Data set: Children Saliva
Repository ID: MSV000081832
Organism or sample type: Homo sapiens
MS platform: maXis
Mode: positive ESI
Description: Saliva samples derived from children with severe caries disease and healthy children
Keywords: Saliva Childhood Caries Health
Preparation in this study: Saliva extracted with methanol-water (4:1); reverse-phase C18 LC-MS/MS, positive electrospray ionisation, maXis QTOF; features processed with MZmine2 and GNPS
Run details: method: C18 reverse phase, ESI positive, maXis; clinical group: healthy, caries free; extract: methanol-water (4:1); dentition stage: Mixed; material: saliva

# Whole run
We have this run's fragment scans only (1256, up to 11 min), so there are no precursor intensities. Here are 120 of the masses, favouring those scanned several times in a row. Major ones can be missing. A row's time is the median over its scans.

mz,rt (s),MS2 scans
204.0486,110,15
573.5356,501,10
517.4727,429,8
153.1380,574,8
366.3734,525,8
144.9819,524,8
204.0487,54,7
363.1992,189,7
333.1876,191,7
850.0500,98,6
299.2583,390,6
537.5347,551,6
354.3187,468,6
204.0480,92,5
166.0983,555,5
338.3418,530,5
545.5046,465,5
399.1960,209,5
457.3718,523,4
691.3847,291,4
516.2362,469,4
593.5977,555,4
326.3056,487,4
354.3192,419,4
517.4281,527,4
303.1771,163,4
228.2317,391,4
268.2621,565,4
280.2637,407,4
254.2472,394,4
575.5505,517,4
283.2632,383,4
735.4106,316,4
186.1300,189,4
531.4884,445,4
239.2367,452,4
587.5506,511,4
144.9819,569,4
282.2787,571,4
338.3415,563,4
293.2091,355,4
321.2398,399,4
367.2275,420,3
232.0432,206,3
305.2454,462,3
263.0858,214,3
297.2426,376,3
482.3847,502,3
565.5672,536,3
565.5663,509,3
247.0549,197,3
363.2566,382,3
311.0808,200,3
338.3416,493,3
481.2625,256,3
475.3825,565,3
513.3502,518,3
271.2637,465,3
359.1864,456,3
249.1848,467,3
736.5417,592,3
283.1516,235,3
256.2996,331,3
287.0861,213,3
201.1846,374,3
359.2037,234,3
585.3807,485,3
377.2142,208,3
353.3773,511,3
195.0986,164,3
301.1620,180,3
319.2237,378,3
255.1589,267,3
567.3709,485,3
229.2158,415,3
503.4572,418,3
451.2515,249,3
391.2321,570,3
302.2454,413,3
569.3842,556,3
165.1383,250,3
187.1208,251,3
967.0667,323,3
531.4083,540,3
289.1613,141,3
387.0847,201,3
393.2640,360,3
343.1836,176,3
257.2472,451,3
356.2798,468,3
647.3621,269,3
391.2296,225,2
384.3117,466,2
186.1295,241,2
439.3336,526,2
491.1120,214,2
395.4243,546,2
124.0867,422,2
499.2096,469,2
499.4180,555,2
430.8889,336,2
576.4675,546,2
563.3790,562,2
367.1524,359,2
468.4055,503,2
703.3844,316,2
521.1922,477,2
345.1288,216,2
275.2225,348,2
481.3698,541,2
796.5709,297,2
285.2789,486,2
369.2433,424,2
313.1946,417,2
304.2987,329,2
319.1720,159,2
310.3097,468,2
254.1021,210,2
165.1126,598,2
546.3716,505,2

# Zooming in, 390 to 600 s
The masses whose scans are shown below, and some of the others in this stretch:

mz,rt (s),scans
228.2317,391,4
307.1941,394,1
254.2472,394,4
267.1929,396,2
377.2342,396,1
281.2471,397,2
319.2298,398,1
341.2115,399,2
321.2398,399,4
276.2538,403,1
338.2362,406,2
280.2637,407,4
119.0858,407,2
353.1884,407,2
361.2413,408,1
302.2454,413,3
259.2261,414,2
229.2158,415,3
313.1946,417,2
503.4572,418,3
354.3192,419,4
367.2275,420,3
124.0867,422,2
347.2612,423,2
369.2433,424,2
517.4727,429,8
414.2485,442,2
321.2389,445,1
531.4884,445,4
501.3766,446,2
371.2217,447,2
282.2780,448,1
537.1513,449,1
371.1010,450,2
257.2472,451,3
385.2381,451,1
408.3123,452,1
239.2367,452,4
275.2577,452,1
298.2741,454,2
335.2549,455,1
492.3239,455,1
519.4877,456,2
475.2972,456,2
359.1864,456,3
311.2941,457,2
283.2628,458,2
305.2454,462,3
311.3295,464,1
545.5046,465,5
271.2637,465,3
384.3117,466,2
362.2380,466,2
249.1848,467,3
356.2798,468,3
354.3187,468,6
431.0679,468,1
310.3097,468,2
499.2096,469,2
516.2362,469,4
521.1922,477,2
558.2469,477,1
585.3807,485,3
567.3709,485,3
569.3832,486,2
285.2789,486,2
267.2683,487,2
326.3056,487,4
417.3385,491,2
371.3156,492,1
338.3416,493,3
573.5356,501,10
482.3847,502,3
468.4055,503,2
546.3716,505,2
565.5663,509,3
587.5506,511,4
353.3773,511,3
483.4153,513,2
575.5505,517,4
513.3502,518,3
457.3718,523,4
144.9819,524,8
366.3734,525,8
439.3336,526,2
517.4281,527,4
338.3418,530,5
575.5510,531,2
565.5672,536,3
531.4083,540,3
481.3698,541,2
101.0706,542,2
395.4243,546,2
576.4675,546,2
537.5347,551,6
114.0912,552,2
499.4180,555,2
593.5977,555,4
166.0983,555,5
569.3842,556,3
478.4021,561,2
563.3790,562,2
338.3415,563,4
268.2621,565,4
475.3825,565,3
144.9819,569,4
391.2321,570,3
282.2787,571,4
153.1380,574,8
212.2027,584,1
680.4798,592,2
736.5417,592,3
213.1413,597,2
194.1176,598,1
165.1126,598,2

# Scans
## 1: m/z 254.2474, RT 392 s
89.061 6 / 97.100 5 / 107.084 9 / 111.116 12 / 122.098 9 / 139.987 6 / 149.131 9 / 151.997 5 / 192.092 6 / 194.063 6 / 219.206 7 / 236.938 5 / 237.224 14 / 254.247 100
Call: Ion formula probably C16H32NO+.

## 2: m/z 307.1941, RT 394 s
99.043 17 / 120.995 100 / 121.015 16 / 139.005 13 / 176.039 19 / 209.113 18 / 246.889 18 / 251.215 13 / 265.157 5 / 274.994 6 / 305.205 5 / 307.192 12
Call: Tentative formulas, best first: C15H31O4S+, score 0.14.

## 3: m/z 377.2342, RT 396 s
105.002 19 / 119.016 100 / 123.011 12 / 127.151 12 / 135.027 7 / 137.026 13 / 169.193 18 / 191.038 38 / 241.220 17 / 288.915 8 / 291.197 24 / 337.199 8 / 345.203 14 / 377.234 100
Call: Ion formula probably C19H37O5S+. This scan alone may not settle the call. (p = 0.69).
Fragment ions: 119.016: C4H7O2S+ | 123.011: C3H7O3S+ | 135.027: C8H7S+ | 137.026: C4H9O3S+ | 191.038: C7H11O4S+ | 377.234: C19H37O5S+ precursor

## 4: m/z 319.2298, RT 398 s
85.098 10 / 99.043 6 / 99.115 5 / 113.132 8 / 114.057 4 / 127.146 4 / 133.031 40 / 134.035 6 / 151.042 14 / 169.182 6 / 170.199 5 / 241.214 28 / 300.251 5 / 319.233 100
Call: Fragments with one fitting formula: 113.132 C8H17+.

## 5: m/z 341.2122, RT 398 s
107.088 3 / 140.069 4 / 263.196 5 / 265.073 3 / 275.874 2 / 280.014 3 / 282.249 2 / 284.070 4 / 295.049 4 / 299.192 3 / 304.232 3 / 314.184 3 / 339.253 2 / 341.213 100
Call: Ion formula probably C22H29O3+. This scan alone may not settle the call.

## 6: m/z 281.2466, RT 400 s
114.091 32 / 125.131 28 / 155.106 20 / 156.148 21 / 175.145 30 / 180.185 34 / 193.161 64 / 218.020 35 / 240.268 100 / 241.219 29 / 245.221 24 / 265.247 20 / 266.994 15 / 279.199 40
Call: Composition C18H33O2+; not identified further. This scan alone may not settle the call.

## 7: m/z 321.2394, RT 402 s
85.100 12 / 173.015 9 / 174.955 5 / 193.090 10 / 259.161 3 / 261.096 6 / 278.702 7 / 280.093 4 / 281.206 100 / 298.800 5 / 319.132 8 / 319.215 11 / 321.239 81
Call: Ion formula probably C18H34NaO3+. This ion alone may not settle the call. Much of the strong signal is not assigned to this ion.

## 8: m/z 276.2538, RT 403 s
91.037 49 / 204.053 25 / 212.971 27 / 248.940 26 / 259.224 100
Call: Ion formula probably C15H34NO3+. This scan alone may not settle the call.

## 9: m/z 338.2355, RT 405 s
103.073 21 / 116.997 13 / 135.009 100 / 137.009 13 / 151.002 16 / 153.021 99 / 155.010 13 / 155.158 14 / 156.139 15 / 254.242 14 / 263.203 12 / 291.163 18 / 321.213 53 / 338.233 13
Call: Ion formula probably C16H36NO4S+. This scan alone may not settle the call.

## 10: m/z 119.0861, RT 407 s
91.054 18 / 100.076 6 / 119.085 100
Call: Ion formula probably C9H11+. (p = 0.63).
Fragment ions: 91.054: C7H7+ | 119.085: C9H11+ precursor

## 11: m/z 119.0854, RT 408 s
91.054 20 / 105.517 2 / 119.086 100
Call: Composition C9H11+; not identified further. This scan alone may not settle the call. (p = 0.91).
Fragment ions: 91.054: C7H7+ | 119.086: C9H11+ precursor

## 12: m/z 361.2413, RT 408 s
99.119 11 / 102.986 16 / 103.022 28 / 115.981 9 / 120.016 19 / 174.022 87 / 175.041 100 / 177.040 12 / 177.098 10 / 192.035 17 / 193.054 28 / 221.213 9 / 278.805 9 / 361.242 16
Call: Ion formula probably C19H37O4S+.

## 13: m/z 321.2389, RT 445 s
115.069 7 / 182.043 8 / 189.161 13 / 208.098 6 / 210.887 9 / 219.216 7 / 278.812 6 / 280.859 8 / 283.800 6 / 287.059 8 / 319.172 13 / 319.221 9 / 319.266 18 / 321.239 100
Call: Ion formula probably C18H34NaO3+. This ion alone may not settle the call.

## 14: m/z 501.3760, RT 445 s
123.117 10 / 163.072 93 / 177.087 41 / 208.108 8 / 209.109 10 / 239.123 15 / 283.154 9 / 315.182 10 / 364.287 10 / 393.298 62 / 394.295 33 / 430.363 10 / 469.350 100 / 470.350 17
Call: Ion formula probably C24H49N6O5+. (p = 0.51).
Fragment ions: 123.117: C9H15+ | 177.087: C6H13N2O4+ | 208.108: C10H14N3O2+ | 239.123: C9H15N6O2+ | 283.154: C15H23O5+ | 393.298: C22H39N3O3+• | 430.363: C23H48N3O4+ | 469.350: C23H45N6O4+

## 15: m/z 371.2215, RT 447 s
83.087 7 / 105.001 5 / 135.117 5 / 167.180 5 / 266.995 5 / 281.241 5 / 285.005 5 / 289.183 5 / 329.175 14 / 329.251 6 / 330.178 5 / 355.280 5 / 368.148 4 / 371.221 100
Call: Ion formula probably C23H31O4+. This scan alone may not settle the call.

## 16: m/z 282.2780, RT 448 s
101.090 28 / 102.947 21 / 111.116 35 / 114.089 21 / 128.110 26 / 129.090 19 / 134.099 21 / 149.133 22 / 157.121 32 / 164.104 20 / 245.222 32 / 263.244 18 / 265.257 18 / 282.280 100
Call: Ion formula probably C18H36NO+. This scan alone may not settle the call. Much of the strong signal is not assigned to this ion.

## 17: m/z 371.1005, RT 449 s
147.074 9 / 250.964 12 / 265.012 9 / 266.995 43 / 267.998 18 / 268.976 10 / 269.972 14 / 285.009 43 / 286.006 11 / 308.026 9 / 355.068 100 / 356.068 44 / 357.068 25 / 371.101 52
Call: Reads as siloxane background ion. This scan alone may not settle the call. (p = 0.93)

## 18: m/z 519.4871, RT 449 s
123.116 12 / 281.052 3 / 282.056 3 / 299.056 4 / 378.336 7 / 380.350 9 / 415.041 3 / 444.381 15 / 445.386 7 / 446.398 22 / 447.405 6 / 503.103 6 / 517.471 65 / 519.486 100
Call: Ion formula probably C33H63N2O2+. This scan alone may not settle the call.

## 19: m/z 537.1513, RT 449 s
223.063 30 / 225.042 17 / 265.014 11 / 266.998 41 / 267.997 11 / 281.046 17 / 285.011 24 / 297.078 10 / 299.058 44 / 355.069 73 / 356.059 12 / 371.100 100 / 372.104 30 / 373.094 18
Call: Reads as siloxane background ion. (p = 0.95)

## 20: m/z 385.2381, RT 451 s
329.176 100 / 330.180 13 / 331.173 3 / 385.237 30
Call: Ion formula probably C24H33O4+. This scan alone may not settle the call. (p = 0.79).
Fragment ions: 329.176: C20H25O4+ | 385.237: C24H33O4+ precursor

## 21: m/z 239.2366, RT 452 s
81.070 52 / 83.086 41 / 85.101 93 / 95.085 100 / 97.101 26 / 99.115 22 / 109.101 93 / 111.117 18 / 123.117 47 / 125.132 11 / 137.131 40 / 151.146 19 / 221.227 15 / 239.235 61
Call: Composition C16H31O+; not identified further. (p = 1.00). Likely class: Fatty Acyls.
Fragment ions: 81.070: C6H9+ | 83.086: C6H11+ | 85.101: C6H13+ | 95.085: C7H11+ | 97.101: C7H13+ | 109.101: C8H13+ | 111.117: C8H15+ | 123.117: C9H15+ | 125.132: C9H17+ | 137.131: C10H17+ | 221.227: C16H29+ | 239.235: C16H31O+ precursor

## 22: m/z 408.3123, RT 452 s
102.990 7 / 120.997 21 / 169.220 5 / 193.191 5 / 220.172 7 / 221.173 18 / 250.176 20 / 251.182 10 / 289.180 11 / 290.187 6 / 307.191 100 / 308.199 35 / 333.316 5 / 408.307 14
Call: Ion formula probably C24H42NO4+. This scan alone may not settle the call. (p = 0.83).
Fragment ions: 307.191: C18H27O4+ | 308.199: C18H28O4+• | 333.316: C23H41O+ | 408.307: C24H42NO4+ precursor

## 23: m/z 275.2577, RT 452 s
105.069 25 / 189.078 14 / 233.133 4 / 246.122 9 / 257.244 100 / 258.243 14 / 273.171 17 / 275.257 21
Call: Ion formula probably C16H35O3+. May be an in-source fragment.

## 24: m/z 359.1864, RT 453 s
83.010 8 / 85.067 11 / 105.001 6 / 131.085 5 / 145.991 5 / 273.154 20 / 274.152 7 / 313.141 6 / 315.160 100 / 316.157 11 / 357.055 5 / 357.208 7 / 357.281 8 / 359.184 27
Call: Ion formula probably C21H27O5+. (p = 0.54).
Fragment ions: 131.085: C10H11+ | 315.160: C19H23O4+ | 359.184: C21H27O5+ precursor

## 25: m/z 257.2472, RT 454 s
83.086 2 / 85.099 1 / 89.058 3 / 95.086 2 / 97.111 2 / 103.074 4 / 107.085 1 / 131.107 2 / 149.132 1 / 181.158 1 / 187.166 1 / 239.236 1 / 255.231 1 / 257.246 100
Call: Composition C16H33O2+; not identified further.

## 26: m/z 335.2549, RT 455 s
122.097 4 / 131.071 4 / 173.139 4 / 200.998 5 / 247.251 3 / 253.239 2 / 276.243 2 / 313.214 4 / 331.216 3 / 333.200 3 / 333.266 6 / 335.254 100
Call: Ion formula probably C19H36NaO3+. This ion alone may not settle the call.

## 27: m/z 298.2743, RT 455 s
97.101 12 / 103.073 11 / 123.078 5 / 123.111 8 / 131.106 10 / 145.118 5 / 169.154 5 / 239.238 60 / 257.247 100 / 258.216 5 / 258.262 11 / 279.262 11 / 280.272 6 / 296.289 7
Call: Composition C18H36NO2+; not identified further. (p = 0.99).
Fragment ions: 97.101: C7H13+ | 131.106: C7H15O2+ | 239.238: C16H31O+ | 257.247: C16H33O2+

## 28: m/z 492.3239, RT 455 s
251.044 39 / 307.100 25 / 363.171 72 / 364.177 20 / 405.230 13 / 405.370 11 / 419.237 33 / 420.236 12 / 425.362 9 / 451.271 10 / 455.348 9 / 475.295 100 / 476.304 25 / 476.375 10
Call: Ion formula probably C28H47NO4P+. (p = 0.57).
Fragment ions: 363.171: C20H28O4P+ | 419.237: C24H36O4P+ | 475.295: C28H44O4P+ | 476.304: C28H45O4P+•
Candidates for C28H43O4P [M+NH4]+, with the chance of each: bis(4-octylphenyl) hydrogen phosphate, CCCCCCCCc1ccc(OP(=O)(O)Oc2ccc(CCCCCCCC)cc2)cc1, p=0.29 | something else, p=0.71

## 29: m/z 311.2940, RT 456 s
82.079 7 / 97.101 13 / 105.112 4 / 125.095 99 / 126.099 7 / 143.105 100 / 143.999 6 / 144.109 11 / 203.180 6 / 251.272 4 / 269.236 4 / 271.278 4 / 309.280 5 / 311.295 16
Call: Likely formula C20H38O2 ([M+H]+, ion C20H39O2+). This scan alone may not settle the call. (p = 0.75).
Fragment ions: 97.101: C7H13+ | 125.095: C8H13O+ | 311.295: C20H39O2+ precursor

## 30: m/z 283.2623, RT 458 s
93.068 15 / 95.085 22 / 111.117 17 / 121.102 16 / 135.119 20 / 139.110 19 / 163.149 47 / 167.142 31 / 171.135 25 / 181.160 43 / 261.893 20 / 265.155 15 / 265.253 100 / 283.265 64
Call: Composition C18H35O2+; not identified further. (p = 0.95).
Fragment ions: 95.085: C7H11+ | 111.117: C8H15+ | 121.102: C9H13+ | 167.142: C11H19O+ | 181.160: C12H21O+ | 265.253: C18H33O+ | 283.265: C18H35O2+ precursor

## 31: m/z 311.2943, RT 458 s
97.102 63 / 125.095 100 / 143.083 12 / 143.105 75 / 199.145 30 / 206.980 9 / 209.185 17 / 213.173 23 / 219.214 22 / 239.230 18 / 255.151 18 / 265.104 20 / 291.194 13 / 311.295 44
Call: Composition C20H39O2+; not identified further. (p = 0.93).
Fragment ions: 97.102: C7H13+ | 125.095: C8H13O+ | 143.105: C8H15O2+ | 311.295: C20H39O2+ precursor
Candidates for C20H38O2 [M+H]+, with the chance of each: dodecyl 5-cyclopropylpentanoate, CCCCCCCCCCCCOC(=O)CCCCC1CC1, p=0.11 | something else, p=0.89

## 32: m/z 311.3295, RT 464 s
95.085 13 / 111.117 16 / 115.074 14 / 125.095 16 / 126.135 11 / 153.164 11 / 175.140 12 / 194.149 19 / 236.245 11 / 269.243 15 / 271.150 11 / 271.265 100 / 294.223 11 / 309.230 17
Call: Fragments with one fitting formula: 153.164 C11H21+, 111.117 C8H15+, 95.085 C7H11+.

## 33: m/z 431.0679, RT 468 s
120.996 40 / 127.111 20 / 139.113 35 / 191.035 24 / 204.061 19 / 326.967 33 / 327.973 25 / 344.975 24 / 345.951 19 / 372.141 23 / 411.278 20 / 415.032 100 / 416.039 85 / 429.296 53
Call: No confident match or formula.

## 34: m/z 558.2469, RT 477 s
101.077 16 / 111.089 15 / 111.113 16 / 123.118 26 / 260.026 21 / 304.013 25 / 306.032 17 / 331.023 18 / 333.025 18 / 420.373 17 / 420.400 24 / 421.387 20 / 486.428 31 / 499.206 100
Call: Fragments with one fitting formula: 123.118 C9H15+.

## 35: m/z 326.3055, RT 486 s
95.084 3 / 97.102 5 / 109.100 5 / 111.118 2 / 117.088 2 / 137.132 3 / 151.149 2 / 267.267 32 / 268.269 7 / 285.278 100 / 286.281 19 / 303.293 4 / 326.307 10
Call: Composition C20H40NO2+; not identified further. (p = 0.95).
Fragment ions: 97.102: C7H13+ | 109.100: C8H13+ | 267.267: C18H35O+ | 285.278: C18H37O2+ | 326.307: C20H40NO2+ precursor

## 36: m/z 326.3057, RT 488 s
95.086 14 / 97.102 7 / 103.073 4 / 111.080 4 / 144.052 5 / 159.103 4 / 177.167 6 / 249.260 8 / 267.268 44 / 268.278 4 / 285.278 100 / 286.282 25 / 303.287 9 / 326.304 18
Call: Composition C20H40NO2+; not identified further. (p = 0.99).
Fragment ions: 95.086: C7H11+ | 111.080: C7H11O+ | 267.268: C18H35O+ | 285.278: C18H37O2+ | 326.304: C20H40NO2+ precursor

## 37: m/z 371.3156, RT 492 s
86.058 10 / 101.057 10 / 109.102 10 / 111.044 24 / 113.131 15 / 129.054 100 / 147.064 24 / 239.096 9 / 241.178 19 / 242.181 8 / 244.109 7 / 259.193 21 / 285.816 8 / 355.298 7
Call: Composition C22H43O4+; not identified further. (p = 0.99).
Fragment ions: 109.102: C8H13+ | 111.044: C6H7O2+ | 129.054: C6H9O3+ | 147.064: C6H11O4+ | 241.178: C14H25O3+

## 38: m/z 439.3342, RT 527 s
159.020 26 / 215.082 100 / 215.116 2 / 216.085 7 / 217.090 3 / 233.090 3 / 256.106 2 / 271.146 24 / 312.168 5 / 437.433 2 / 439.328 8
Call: Likely formula C26H47O3P ([M+H]+, ion C26H48O3P+). (p = 0.95).
Fragment ions: 159.020: C6H8O3P+ | 215.082: C10H16O3P+ | 271.146: C14H24O3P+
Candidates for C26H47O3P [M+H]+, with the chance of each: (2,4-ditert-butylphenyl) dodecyl hydrogen phosphite, CCCCCCCCCCCCOP(O)Oc1ccc(C(C)(C)C)cc1C(C)(C)C, p=0.46 | [dodecoxy(octoxy)phosphoryl]benzene, CCCCCCCCCCCCOP(=O)(OCCCCCCCC)c1ccccc1, p=0.04 | something else, p=0.50

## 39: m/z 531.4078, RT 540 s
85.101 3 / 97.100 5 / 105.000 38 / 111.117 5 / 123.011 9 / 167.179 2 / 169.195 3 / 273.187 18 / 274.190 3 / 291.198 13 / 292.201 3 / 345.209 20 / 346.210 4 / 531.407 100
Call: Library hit: CCCCCCCCCCCCOC(=O)CCSCCC(=O)OCCCCCCC(O)CCCCC; C30H58O5S; [M+H]+. Chain, branch and double-bond positions are not determined. Class: Organic acids and derivatives > Carboxylic acids and derivatives.
Fragment ions: 85.101: C6H13+ | 97.100: C7H13+ | 105.000: C3H5O2S+ | 111.117: C8H15+ | 123.011: C3H7O3S+ | 167.179: C12H23+ | 169.195: C12H25+ | 273.187: C15H29O2S+ | 291.198: C15H31O3S+ | 345.209: C18H33O4S+ | 531.407: C30H59O5S+ precursor

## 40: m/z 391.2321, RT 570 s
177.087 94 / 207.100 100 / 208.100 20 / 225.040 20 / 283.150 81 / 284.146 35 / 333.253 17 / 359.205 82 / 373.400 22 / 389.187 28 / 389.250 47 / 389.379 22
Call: Formula C15H30N6O6, ion [M+H]+. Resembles Hexa(methoxymethyl)melamine (COCN(COC)c1nc(N(COC)COC)nc(N(COC)COC)n1) but not peak for peak; possibly an isomer. Compound class: Organonitrogen compounds.
Fragment ions: 207.100: C8H11N6O+ | 359.205: C14H27N6O5+

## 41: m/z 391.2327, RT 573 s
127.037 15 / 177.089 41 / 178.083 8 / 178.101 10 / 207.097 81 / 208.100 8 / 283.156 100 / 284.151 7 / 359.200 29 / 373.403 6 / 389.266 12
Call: C15H30N6O6, seen as [M+H]+. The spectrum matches Hexa(methoxymethyl)melamine, COCN(COC)c1nc(N(COC)COC)nc(N(COC)COC)n1 (MSI level 2). Class: Organonitrogen compounds.
Fragment ions: 177.089: C7H9N6+

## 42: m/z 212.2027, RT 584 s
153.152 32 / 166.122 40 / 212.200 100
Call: Ion formula probably C13H26NO+. This scan alone may not settle the call.

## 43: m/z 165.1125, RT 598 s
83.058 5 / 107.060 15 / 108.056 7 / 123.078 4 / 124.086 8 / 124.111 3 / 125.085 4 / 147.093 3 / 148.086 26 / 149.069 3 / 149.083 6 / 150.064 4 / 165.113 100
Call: Composition C8H13N4+; not identified further. (p = 1.00).
Fragment ions: 107.060: C6H7N2+ | 108.056: C5H6N3+ | 124.086: C6H10N3+ | 148.086: C8H10N3+ | 149.083: C7H9N4+ | 165.113: C8H13N4+ precursor

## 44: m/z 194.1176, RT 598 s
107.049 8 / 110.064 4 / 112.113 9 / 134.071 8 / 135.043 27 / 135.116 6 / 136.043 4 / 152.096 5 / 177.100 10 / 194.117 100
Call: Composition C11H16NO2+; not identified further. (p = 0.93).
Fragment ions: 107.049: C7H7O+ | 134.071: C9H10O+• | 135.043: C8H7O2+ | 135.116: C10H15+ | 194.117: C11H16NO2+ precursor

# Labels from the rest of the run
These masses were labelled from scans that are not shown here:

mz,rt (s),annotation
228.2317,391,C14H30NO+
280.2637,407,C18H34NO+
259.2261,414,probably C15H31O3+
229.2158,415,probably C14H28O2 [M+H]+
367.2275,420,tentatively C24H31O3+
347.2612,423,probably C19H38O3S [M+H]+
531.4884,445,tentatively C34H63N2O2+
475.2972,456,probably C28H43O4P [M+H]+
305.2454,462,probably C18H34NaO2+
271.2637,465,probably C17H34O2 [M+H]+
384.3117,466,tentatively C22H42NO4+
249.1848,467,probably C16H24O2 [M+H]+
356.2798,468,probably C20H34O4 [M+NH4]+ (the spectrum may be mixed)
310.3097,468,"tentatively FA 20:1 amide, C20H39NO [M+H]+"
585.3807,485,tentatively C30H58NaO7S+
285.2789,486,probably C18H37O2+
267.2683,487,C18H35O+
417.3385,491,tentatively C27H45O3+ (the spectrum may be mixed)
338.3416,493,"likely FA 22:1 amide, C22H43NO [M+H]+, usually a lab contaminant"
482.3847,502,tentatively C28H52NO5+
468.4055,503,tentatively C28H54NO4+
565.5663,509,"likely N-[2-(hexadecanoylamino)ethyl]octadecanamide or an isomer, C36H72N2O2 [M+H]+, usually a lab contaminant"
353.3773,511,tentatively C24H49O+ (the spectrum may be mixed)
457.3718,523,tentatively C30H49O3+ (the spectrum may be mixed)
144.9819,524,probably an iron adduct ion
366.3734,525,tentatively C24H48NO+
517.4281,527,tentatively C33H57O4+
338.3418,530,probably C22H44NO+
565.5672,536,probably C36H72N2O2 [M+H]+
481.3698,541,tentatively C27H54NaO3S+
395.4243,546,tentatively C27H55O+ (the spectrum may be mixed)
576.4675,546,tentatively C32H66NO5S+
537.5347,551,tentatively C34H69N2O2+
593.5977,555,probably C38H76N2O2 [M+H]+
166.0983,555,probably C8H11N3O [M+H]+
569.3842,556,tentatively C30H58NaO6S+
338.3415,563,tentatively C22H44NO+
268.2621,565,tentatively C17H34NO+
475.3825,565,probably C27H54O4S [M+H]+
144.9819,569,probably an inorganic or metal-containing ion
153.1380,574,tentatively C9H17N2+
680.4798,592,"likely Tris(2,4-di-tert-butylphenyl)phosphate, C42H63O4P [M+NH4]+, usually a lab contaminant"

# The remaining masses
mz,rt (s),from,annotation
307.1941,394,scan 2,unlabelled
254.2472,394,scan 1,tentatively C16H32NO+
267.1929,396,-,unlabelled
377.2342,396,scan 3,tentatively C19H37O5S+
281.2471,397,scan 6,probably C18H33O2+
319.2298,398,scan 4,unlabelled
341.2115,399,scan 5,tentatively C22H29O3+
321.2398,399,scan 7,tentatively C18H34NaO3+ (the spectrum may be mixed)
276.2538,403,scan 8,tentatively C15H34NO3+
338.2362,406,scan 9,tentatively C16H36NO4S+
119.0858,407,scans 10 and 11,tentatively C9H11+
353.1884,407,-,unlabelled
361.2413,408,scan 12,tentatively C19H37O4S+
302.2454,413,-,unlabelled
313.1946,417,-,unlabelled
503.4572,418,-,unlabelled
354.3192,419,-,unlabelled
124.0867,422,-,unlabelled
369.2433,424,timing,probably [M+Na]+ of the molecule that gives 347.2612 (C19H38O3S)
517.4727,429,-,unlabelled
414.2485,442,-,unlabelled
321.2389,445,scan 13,tentatively C18H34NaO3+
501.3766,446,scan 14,tentatively C24H49N6O5+
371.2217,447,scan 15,tentatively C23H31O4+
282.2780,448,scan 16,tentatively C18H36NO+ (the spectrum may be mixed)
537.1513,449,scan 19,probably a siloxane background ion
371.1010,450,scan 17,probably a siloxane background ion
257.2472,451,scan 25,probably C16H33O2+
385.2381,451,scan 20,tentatively C24H33O4+
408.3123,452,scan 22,tentatively C24H42NO4+
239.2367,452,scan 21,C16H31O+
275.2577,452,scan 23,tentatively C16H35O3+
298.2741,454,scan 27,C18H36NO2+
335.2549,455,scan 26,tentatively C19H36NaO3+
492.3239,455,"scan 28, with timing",probably [M+NH4]+ of the molecule that gives 475.2972 (C28H43O4P)
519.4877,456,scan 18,tentatively C33H63N2O2+
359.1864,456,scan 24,tentatively C21H27O5+
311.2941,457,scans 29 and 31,probably C20H38O2 [M+H]+
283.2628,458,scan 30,C18H35O2+
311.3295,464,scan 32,unlabelled
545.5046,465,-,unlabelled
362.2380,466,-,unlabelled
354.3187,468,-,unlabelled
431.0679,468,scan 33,unlabelled
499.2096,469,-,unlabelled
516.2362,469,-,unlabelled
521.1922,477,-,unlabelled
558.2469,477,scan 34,unlabelled
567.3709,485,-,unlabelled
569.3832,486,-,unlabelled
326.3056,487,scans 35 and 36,C20H40NO2+
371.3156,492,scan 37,C22H43O4+
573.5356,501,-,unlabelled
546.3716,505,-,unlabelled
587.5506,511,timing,"probably [M+Na]+ of the molecule that gives 565.5663 (likely N-[2-(hexadecanoylamino)ethyl]octadecanamide or an isomer), usually a lab contaminant"
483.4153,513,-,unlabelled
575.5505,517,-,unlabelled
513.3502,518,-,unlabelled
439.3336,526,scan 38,probably C26H47O3P [M+H]+
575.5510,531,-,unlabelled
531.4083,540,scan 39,"putatively CCCCCCCCCCCCOC(=O)CCSCCC(=O)OCCCCCCC(O)CCCCC or an isomer, C30H58O5S [M+H]+, usually a lab contaminant"
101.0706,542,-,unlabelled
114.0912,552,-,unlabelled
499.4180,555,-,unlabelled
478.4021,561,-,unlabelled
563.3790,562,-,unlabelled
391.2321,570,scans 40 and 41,"putatively Hexa(methoxymethyl)melamine, C15H30N6O6 [M+H]+, usually a lab contaminant"
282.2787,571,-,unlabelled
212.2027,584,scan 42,tentatively C13H26NO+
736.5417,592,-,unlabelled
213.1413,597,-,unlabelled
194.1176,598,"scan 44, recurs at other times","C11H16NO2+ (perhaps background, or a peak's tail)"
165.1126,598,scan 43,C8H13N4+

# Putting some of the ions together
- At 423 s, 2 masses probably come from one molecule, C19H38O3S: 347.2612 [M+H]+ and 369.2433 [M+Na]+.
- At 456 s, 2 masses probably come from one molecule, C28H43O4P: 475.2972 [M+H]+ and 492.3239 [M+NH4]+.
- At 509 s, 2 masses probably come from one molecule, likely N-[2-(hexadecanoylamino)ethyl]octadecanamide or an isomer (C36H72N2O2), usually a lab contaminant: 565.5663 [M+H]+ and 587.5506 [M+Na]+.